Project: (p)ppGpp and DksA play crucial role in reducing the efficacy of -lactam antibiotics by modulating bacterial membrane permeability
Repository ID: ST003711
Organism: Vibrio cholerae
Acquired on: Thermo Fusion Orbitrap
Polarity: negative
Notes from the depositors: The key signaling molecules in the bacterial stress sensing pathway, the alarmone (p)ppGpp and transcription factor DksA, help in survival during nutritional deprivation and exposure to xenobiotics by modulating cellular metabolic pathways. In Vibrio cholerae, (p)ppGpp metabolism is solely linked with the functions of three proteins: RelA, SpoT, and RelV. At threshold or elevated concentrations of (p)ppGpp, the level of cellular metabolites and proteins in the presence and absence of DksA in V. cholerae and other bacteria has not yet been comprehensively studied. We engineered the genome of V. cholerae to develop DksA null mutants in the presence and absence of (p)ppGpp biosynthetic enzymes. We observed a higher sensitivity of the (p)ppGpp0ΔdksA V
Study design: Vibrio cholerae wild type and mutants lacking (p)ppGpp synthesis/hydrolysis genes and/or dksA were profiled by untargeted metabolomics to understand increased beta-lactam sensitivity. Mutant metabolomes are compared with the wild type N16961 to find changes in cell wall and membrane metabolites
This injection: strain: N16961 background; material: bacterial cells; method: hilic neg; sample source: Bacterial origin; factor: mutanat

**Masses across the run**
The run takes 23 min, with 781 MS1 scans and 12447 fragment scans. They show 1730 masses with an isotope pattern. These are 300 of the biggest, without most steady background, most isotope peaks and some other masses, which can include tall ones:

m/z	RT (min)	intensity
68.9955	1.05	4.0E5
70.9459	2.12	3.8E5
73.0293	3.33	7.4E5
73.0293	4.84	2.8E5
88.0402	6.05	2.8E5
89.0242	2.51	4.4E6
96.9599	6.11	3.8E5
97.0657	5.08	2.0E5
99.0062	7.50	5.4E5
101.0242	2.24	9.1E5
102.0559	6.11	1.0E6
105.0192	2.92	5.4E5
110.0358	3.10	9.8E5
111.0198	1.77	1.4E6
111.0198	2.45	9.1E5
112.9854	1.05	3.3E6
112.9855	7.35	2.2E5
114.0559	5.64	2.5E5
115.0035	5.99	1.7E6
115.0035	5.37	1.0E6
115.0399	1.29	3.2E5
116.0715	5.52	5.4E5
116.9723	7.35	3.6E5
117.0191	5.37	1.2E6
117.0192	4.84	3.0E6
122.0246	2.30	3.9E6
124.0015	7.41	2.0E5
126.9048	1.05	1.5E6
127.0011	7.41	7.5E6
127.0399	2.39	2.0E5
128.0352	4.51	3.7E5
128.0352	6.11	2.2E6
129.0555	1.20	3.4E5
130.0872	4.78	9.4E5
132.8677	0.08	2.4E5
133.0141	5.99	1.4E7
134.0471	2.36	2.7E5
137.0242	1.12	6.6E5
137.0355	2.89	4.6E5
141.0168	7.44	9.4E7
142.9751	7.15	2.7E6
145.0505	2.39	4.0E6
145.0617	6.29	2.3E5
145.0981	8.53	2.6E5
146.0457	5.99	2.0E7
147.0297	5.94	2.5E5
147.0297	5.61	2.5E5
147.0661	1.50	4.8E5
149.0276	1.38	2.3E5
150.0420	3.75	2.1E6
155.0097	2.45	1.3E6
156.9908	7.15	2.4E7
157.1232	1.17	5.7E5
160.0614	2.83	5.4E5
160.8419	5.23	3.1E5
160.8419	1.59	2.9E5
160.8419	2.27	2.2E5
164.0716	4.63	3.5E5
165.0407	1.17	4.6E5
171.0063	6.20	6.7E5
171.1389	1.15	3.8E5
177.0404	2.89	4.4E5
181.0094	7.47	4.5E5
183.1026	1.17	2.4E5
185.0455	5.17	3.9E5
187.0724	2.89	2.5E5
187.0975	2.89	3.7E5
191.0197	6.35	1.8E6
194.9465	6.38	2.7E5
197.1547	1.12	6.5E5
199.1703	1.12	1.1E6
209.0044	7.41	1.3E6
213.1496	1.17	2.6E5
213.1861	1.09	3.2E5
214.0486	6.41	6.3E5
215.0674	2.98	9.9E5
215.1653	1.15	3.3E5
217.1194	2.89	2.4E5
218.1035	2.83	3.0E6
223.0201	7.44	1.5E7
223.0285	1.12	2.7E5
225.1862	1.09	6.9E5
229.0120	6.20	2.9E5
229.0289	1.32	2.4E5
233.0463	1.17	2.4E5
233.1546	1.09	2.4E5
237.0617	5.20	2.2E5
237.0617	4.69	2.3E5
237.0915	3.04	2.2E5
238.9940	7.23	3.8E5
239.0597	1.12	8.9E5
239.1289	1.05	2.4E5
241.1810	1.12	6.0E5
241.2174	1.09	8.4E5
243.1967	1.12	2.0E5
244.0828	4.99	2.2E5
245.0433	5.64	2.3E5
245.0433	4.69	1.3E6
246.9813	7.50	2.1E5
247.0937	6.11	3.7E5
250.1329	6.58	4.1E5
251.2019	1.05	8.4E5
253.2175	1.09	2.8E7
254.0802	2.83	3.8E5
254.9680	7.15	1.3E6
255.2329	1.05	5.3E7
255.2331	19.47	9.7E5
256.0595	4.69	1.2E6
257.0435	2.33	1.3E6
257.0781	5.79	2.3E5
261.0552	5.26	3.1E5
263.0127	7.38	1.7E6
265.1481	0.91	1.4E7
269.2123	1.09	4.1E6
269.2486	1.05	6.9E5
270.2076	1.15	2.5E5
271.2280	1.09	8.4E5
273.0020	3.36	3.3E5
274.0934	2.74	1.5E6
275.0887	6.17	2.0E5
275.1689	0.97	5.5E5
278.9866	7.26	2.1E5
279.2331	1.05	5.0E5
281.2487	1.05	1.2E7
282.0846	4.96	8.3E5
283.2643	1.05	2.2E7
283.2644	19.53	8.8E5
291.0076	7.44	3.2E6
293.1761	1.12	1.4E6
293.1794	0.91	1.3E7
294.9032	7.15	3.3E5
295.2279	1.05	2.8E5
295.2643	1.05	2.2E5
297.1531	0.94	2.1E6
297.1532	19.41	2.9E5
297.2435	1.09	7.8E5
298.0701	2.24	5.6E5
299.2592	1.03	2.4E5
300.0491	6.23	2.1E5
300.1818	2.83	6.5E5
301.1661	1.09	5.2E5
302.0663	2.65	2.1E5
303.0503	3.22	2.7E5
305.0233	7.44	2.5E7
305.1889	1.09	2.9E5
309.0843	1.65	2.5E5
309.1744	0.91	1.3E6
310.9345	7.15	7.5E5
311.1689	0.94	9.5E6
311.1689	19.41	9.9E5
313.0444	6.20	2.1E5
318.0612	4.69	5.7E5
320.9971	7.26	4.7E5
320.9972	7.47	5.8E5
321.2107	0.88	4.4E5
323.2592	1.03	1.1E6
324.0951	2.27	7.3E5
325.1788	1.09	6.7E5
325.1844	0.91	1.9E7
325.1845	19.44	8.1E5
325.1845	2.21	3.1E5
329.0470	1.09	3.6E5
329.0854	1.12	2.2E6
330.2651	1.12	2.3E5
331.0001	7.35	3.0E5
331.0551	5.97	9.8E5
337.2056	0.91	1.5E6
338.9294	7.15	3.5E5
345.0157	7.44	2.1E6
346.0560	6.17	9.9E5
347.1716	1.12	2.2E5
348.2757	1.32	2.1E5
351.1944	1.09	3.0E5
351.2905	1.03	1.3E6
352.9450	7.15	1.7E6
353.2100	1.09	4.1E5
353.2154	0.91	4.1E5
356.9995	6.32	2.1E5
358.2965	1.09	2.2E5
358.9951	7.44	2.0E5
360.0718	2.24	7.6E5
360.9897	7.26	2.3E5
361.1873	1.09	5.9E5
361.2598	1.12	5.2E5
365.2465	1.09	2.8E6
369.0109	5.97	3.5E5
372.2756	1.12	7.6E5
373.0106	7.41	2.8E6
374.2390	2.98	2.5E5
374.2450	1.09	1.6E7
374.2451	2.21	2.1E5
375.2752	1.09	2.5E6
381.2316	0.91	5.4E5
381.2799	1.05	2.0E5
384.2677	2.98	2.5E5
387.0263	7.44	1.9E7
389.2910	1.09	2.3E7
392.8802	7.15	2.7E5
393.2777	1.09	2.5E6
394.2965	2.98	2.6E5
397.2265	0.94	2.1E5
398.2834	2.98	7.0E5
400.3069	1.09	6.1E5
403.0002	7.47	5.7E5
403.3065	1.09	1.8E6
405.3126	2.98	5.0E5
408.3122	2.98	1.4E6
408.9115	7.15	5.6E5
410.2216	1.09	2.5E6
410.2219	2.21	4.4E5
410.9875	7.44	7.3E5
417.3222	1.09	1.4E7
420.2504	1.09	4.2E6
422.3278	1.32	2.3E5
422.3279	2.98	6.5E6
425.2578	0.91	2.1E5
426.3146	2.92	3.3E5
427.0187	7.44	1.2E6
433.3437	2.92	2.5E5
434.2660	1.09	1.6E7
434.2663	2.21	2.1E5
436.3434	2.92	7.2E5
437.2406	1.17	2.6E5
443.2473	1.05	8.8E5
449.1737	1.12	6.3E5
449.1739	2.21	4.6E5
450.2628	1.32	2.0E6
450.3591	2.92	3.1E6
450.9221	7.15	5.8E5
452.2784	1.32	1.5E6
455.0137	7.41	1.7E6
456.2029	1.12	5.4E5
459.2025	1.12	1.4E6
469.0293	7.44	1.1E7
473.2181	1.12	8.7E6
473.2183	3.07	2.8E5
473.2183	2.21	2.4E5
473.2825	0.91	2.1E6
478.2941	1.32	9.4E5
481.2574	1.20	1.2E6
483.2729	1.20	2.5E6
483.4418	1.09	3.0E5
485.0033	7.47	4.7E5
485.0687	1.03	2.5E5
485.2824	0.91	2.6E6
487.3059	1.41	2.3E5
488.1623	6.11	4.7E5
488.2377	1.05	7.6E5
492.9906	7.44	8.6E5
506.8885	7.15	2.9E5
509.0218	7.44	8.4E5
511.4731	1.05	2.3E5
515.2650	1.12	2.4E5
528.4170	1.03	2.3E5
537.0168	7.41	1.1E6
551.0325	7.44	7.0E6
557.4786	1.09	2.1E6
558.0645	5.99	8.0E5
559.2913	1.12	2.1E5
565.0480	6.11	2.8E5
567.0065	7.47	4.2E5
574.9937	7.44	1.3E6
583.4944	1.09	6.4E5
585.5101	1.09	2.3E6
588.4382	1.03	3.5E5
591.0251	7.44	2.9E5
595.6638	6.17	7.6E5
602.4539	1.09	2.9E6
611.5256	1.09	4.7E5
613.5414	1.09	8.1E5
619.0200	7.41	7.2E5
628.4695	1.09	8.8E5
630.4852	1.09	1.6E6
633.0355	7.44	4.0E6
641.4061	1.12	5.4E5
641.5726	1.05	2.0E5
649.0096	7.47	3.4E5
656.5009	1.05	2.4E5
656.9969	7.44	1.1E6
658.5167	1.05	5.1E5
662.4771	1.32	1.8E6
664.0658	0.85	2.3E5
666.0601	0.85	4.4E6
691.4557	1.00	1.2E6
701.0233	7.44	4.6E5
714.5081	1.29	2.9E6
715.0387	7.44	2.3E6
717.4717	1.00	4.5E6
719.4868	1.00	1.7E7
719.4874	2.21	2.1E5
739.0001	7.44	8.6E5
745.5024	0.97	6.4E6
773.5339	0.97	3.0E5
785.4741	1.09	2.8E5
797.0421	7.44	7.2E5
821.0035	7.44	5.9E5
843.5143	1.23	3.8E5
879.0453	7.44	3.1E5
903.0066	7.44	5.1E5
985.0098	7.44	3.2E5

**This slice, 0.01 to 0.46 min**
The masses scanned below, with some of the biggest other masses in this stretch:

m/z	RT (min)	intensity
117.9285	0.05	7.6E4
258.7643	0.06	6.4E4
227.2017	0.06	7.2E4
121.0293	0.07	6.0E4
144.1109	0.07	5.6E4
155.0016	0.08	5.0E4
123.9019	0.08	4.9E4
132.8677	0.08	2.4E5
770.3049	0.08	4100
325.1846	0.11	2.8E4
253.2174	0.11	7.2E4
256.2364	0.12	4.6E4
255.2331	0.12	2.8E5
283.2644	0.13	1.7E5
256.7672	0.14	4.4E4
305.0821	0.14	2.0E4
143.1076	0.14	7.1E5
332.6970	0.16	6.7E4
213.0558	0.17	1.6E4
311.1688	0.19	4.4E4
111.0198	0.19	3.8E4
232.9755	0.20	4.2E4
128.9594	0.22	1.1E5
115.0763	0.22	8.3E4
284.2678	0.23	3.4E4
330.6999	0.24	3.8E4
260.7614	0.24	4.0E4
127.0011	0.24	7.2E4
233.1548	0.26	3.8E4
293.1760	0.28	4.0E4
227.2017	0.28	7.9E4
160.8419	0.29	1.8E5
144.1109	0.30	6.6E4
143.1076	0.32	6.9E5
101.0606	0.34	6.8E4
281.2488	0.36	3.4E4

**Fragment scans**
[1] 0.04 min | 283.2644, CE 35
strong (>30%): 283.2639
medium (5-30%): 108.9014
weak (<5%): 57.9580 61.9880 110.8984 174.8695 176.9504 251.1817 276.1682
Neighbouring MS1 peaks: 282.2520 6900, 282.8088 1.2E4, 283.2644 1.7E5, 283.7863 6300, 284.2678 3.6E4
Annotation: Tentative composition C18H35O2-.

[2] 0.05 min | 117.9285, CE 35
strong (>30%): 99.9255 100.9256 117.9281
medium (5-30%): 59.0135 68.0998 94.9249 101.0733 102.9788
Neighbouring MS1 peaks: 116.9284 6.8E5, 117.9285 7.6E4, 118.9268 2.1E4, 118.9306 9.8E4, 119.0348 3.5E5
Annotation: Reads as inorganic or metal-containing ion.

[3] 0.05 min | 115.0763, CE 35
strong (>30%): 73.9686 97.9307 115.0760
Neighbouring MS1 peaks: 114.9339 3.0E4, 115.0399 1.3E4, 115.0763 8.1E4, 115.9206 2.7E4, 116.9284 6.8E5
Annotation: Composition C6H11O2-; not identified further. A better scan would help confirm this.

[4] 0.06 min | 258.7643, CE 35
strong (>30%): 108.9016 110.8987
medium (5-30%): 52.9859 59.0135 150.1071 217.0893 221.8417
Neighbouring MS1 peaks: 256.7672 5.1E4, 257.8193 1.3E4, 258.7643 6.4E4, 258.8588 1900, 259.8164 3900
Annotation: Reads as inorganic or metal-containing ion.

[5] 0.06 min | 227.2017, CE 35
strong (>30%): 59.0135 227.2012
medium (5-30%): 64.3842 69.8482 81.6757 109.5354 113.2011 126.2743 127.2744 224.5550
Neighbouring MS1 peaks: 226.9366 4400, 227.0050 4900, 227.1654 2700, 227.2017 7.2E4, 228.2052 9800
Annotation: Composition C14H27O2-; not identified further. A better scan would help confirm this.

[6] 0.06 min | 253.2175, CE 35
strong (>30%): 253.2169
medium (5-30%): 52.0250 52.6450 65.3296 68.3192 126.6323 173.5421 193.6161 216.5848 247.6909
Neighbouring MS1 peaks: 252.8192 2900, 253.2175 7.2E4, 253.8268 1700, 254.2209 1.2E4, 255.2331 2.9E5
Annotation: Tentative composition C16H29O2-. A better scan would help confirm this.

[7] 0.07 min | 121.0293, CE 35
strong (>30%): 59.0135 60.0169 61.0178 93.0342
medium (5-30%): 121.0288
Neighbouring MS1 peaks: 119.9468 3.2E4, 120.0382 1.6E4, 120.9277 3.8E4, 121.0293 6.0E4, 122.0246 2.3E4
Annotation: Likely formula C7H6O2 ([M-H]-, ion C7H5O2-).

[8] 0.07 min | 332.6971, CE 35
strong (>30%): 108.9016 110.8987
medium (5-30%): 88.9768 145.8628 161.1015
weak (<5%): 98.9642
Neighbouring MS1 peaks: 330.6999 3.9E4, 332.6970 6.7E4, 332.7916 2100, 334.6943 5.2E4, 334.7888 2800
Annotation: Reads as inorganic or metal-containing ion.

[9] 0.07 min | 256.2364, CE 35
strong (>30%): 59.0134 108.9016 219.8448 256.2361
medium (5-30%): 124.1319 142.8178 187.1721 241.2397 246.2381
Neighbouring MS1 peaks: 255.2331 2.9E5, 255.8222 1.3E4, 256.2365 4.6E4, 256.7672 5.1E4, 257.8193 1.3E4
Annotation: Composition C16H31O2-; not identified further. What was isolated is the M+1 isotope of that ion. The spectrum may be mixed.

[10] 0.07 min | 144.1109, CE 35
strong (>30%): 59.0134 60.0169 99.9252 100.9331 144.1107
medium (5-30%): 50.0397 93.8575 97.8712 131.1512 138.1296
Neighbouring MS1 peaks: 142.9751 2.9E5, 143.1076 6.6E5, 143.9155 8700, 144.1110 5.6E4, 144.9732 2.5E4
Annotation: Tentative composition C8H15O2-. What was isolated is the M+1 isotope of that ion.

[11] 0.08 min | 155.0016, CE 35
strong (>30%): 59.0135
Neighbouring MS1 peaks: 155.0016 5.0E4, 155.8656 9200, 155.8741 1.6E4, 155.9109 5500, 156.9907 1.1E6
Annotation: Tentative composition C3H7O5S-. This spectrum alone may not be enough to confirm it.
Peak formulas, by exact mass:
- 59.0135 = C2H3O2- (loss of CH4O3S)
Chance of each structure for C3H8O5S [M-H]-:
- LLQ, O=S(=O)(O)CC(O)CO: 0.45
- 2,2-dihydroxypropane-1-sulfonic acid, CC(O)(O)CS(=O)(=O)O: 0.03
- other: 0.52

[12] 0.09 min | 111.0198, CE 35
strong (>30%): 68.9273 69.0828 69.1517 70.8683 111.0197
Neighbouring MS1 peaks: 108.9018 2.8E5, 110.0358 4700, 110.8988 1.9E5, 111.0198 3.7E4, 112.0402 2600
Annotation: Tentative composition C4H3N2O2-. A better scan would help confirm this. Much of the strong signal is not assigned to this ion. The spectrum may be mixed.

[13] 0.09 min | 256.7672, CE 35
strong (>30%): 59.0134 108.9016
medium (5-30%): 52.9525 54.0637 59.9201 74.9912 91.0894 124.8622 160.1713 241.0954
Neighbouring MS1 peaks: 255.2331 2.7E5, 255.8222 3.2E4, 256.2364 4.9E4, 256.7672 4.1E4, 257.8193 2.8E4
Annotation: Reads as inorganic or metal-containing ion. A better scan would help confirm this. The spectrum may be mixed.

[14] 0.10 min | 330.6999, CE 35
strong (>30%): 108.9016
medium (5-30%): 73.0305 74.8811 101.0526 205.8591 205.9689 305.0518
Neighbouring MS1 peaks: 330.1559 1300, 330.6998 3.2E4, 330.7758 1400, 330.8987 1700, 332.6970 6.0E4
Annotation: Reads as inorganic or metal-containing ion.

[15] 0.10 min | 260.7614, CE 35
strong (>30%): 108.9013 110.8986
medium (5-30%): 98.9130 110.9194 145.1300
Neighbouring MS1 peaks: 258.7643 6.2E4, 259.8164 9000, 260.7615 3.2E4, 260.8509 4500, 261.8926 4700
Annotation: Reads as inorganic or metal-containing ion.

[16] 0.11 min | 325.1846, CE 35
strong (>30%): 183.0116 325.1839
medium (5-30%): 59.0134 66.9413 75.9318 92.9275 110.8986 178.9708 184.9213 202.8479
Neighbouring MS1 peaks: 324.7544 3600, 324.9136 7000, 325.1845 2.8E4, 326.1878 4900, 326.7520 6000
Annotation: Tentative composition C18H29O3S-. A better scan would help confirm this.

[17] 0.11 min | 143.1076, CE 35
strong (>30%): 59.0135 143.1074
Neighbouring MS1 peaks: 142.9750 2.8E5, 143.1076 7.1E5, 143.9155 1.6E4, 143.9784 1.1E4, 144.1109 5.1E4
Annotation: Likely formula C8H16O2 ([M-H]-, ion C8H15O2-). A better scan would help confirm this.
Peak formulas, by exact mass:
- 143.1074 = C8H15O2- (precursor)
- 59.0135 = C2H3O2- (loss of C6H12)
Chance of each structure for C8H16O2 [M-H]-:
- Hexyl acetate, CCCCCCOC(C)=O: 0.22
- other: 0.78

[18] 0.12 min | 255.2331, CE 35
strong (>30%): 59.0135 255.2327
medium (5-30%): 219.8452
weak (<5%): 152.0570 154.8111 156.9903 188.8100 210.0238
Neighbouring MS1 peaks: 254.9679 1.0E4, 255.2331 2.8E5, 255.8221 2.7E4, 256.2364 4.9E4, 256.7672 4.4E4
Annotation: Tentatively Palmitic acid, CCCCCCCCCCCCCCCC(=O)O or a related isomer (C16H32O2, [M-H]-).
Peak formulas, by exact mass:
- 255.2327 = C16H31O2- (precursor)
- 59.0135 = C2H3O2-
Chance of each structure for C16H32O2 [M-H]-:
- Palmitic acid, CCCCCCCCCCCCCCCC(=O)O: 0.27
- other: 0.73

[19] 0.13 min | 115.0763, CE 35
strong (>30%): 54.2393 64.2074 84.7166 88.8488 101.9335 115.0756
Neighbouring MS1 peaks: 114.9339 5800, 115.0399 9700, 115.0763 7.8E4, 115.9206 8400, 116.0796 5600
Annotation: Composition C6H11O2-; not identified further. A better scan would help confirm this. Much of the strong signal is not assigned to this ion.

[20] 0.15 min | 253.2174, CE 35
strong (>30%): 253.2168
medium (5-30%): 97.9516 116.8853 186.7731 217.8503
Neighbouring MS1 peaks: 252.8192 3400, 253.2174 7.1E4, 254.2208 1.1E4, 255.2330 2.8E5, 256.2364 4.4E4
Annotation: Tentative composition C16H29O2-.

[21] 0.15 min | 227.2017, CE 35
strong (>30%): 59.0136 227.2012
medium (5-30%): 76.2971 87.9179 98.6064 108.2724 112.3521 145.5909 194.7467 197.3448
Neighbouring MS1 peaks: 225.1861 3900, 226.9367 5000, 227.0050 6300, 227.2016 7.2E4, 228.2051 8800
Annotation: Composition C14H27O2-; not identified further. A better scan would help confirm this.

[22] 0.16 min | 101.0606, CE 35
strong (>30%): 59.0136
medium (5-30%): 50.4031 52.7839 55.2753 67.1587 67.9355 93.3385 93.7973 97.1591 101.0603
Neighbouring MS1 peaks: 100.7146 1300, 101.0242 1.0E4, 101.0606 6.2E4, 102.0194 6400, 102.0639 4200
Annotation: Likely formula C5H10O2 ([M-H]-, ion C5H9O2-). A better scan would help confirm this.
Peak formulas, by exact mass:
- 101.0603 = C5H9O2- (precursor)
- 59.0136 = C2H3O2- (loss of C3H6)

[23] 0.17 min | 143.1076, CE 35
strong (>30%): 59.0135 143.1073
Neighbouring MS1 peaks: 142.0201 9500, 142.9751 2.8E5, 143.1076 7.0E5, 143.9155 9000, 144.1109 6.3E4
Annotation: Composition C8H15O2-; not identified further.
Peak formulas, by exact mass:
- 143.1073 = C8H15O2- (precursor)
- 59.0135 = C2H3O2- (loss of C6H12)

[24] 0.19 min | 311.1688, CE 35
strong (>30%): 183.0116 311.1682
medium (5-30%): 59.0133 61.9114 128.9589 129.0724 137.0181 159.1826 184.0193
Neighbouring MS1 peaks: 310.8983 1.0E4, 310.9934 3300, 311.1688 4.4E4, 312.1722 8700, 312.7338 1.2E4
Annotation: Likely formula C17H28O3S ([M-H]-, ion C17H27O3S-). Likely class: Benzene and substituted derivatives.
Peak formulas, by exact mass:
- 311.1682 = C17H27O3S- (precursor)
- 184.0193 = C8H8O3S-•
- 183.0116 = C8H7O3S-
- 59.0133 = C2H3O2-
Chance of each structure for C17H28O3S [M-H]-:
- 4-undecan-3-ylbenzenesulfonic acid, CCCCCCCCC(CC)c1ccc(S(=O)(=O)O)cc1: 0.13
- 4-undecan-6-ylbenzenesulfonic acid, CCCCCC(CCCCC)c1ccc(S(=O)(=O)O)cc1: 0.11
- C11-LAS, CCCCCCC(CCCC)c1ccc(S(=O)(=O)O)cc1: 0.07
- 4-undecan-2-ylbenzenesulfonic acid, CCCCCCCCCC(C)c1ccc(S(=O)(=O)O)cc1: 0.07
- other: 0.62

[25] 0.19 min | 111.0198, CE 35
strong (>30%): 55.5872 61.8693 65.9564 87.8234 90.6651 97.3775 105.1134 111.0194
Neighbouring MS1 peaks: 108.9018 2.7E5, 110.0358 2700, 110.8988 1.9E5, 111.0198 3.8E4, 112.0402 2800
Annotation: Tentative composition C4H3N2O2-. A better scan would help confirm this. Much of the strong signal is not assigned to this ion. The spectrum may be mixed.

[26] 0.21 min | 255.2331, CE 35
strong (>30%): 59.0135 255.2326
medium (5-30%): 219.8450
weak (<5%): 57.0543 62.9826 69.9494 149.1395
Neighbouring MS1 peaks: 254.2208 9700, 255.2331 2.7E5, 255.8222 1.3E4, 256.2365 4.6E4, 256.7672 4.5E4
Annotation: Composition C16H31O2-; not identified further.
Peak formulas, by exact mass:
- 255.2326 = C16H31O2- (precursor)
- 59.0135 = C2H3O2-

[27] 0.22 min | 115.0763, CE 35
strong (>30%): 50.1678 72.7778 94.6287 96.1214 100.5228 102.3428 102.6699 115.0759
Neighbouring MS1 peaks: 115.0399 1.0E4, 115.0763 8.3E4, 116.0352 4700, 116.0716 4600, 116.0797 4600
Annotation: Tentative composition C6H11O2-. A better scan would help confirm this. Much of the strong signal is not assigned to this ion.

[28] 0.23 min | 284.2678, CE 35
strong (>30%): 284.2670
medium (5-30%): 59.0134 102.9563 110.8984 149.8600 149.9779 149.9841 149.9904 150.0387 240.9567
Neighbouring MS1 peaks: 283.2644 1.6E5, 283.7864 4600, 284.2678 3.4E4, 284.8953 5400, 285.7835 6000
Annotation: Tentative composition C18H35O2-. What was isolated is the M+1 isotope of that ion.

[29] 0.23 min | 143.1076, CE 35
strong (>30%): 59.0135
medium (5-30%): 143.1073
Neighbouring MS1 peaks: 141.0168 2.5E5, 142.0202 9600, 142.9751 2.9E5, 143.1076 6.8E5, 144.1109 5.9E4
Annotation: Likely formula C8H16O2 ([M-H]-, ion C8H15O2-). A better scan would help confirm this.
Peak formulas, by exact mass:
- 143.1073 = C8H15O2- (precursor)
- 59.0135 = C2H3O2- (loss of C6H12)
Chance of each structure for C8H16O2 [M-H]-:
- Hexyl acetate, CCCCCCOC(C)=O: 0.22
- other: 0.78

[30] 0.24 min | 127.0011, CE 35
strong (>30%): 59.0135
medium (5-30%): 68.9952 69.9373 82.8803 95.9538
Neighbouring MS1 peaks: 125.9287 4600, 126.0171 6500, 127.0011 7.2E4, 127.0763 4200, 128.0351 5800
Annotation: Tentative composition C3H2F3O2-. A better scan would help confirm this. Much of the strong signal is not assigned to this ion.

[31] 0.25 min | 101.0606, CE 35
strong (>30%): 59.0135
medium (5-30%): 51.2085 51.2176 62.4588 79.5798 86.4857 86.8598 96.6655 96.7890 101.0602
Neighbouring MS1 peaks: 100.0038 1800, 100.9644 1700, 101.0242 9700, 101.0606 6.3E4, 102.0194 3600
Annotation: Likely formula C5H10O2 ([M-H]-, ion C5H9O2-). A better scan would help confirm this.
Peak formulas, by exact mass:
- 101.0602 = C5H9O2- (precursor)
- 59.0135 = C2H3O2- (loss of C3H6)

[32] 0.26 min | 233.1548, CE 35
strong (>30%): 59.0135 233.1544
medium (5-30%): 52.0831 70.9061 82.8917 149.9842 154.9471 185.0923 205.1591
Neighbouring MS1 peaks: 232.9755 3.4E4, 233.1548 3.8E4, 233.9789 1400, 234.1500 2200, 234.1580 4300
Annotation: Composition C15H21O2-; not identified further. A better scan would help confirm this.
Peak formulas, by exact mass:
- 233.1544 = C15H21O2- (precursor)
- 205.1591 = C14H21O- (loss of CO)
- 59.0135 = C2H3O2-

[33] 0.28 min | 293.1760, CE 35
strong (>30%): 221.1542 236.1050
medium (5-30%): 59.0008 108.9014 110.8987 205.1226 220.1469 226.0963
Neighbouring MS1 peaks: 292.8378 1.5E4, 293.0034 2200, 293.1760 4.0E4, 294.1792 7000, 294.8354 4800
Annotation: Composition C17H25O4-; not identified further.
Peak formulas, by exact mass:
- 236.1050 = C13H16O4-•
- 221.1542 = C14H21O2- (loss of C3H4O2)
- 220.1469 = C14H20O2-•
- 205.1226 = C13H17O2- (loss of C4H8O2)

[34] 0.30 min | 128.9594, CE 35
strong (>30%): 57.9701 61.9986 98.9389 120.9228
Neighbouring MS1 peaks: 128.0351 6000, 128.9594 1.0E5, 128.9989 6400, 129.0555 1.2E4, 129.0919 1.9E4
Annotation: Reads as inorganic or metal-containing ion.

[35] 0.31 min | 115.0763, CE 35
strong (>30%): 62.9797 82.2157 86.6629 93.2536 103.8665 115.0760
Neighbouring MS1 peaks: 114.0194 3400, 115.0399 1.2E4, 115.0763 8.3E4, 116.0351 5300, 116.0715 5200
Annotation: Tentative composition C6H11O2-. A better scan would help confirm this. Much of the strong signal is not assigned to this ion.

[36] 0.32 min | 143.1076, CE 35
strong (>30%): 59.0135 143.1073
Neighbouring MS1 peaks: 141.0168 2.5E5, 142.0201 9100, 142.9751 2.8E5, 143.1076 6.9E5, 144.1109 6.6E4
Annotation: Likely formula C8H16O2 ([M-H]-, ion C8H15O2-).
Peak formulas, by exact mass:
- 143.1073 = C8H15O2- (precursor)
- 59.0135 = C2H3O2- (loss of C6H12)
Chance of each structure for C8H16O2 [M-H]-:
- Hexyl acetate, CCCCCCOC(C)=O: 0.25
- other: 0.75

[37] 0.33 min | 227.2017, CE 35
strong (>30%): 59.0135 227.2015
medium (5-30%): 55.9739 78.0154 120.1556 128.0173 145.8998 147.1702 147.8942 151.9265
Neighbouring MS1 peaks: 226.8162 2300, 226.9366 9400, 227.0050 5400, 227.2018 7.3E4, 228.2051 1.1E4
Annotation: Likely formula C14H28O2 ([M-H]-, ion C14H27O2-).

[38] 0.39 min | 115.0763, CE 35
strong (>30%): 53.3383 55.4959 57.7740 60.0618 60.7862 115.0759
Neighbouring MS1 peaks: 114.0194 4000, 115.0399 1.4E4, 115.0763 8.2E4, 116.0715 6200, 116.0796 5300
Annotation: Tentative composition C6H11O2-. A better scan would help confirm this. Much of the strong signal is not assigned to this ion.

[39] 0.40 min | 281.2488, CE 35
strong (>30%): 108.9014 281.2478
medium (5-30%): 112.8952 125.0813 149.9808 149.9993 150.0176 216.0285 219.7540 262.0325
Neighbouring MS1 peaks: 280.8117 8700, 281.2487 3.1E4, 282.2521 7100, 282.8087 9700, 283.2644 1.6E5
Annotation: Tentative composition C18H33O2-. A better scan would help confirm this. Much of the strong signal is not assigned to this ion.

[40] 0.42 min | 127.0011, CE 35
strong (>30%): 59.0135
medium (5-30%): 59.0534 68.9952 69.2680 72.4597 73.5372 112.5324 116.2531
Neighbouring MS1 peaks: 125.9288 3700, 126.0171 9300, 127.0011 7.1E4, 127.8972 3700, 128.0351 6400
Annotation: Tentative composition C3H2F3O2-. A better scan would help confirm this. Much of the strong signal is not assigned to this ion.

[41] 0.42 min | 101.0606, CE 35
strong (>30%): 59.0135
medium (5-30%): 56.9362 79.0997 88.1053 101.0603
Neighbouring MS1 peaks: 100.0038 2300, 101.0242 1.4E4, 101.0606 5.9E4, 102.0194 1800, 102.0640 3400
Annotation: Likely formula C5H10O2 ([M-H]-, ion C5H9O2-). A better scan would help confirm this.
Peak formulas, by exact mass:
- 101.0603 = C5H9O2- (precursor)
- 59.0135 = C2H3O2- (loss of C3H6)
Chance of each structure for C5H10O2 [M-H]-:
- Propyl acetate, CCCOC(C)=O: 0.14
- Isopropyl acetate, CC(=O)OC(C)C: 0.07
- Methyl butyrate, CCCC(=O)OC: 0.04
- Tetrahydrofurfuryl alcohol, OCC1CCCO1: 0.04
- other: 0.71

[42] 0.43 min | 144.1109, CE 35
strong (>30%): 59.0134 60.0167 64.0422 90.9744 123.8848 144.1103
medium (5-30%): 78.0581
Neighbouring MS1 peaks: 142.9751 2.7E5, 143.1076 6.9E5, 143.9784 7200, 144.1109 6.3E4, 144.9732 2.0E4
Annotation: Tentative composition C8H15O2-. What was isolated is the M+1 isotope of that ion.

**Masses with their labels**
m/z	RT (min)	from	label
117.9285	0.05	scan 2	probably an inorganic or metal-containing ion
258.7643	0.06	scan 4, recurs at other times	probably an inorganic or metal-containing ion (perhaps background, or a peak's tail)
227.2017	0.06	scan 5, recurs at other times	probably C14H27O2- (perhaps background, or a peak's tail)
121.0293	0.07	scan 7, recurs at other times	probably C7H6O2 [M-H]- (perhaps background, or a peak's tail)
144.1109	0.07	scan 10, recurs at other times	perhaps an isotope peak of C8H15O2- (perhaps background, or a peak's tail)
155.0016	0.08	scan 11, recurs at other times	tentatively C3H7O5S- (perhaps background, or a peak's tail)
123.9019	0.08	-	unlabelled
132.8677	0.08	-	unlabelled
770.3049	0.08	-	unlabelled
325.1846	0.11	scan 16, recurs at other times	tentatively C18H29O3S- (perhaps background, or a peak's tail)
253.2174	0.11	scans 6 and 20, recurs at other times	tentatively C16H29O2- (perhaps background, or a peak's tail)
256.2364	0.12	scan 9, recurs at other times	perhaps an isotope peak of C16H31O2- (perhaps background, or a peak's tail)
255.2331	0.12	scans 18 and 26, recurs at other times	tentatively Palmitic acid or an isomer, C16H32O2 [M-H]- (perhaps background, or a peak's tail)
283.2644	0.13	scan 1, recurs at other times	tentatively C18H35O2- (perhaps background, or a peak's tail)
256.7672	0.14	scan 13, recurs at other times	probably an inorganic or metal-containing ion (perhaps background, or a peak's tail)
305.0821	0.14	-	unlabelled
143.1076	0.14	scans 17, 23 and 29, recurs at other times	probably C8H16O2 [M-H]- (perhaps background, or a peak's tail)
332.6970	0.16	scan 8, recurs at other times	probably an inorganic or metal-containing ion (perhaps background, or a peak's tail)
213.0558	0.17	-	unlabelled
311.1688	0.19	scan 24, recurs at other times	probably C17H28O3S [M-H]- (perhaps background, or a peak's tail)
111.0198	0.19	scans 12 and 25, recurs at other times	tentatively C4H3N2O2- (the spectrum may be mixed) (perhaps background, or a peak's tail)
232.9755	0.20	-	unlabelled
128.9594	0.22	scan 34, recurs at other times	probably an inorganic or metal-containing ion (perhaps background, or a peak's tail)
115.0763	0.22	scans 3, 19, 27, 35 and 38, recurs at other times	probably C6H11O2- (perhaps background, or a peak's tail)
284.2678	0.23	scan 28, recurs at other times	perhaps an isotope peak of C18H35O2- (perhaps background, or a peak's tail)
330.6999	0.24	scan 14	probably an inorganic or metal-containing ion
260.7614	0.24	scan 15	probably an inorganic or metal-containing ion
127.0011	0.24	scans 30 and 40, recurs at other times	tentatively C3H2F3O2- (the spectrum may be mixed) (perhaps background, or a peak's tail)
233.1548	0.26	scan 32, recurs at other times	probably C15H21O2- (perhaps background, or a peak's tail)
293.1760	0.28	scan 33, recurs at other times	C17H25O4- (perhaps background, or a peak's tail)
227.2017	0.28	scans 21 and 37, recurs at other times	probably C14H28O2 [M-H]- (perhaps background, or a peak's tail)
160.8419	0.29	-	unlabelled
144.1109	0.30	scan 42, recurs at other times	perhaps an isotope peak of C8H15O2- (perhaps background, or a peak's tail)
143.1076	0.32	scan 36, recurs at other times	probably C8H16O2 [M-H]- (perhaps background, or a peak's tail)
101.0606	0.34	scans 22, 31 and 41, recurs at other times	probably C5H10O2 [M-H]- (perhaps background, or a peak's tail)
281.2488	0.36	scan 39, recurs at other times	tentatively C18H33O2- (the spectrum may be mixed) (perhaps background, or a peak's tail)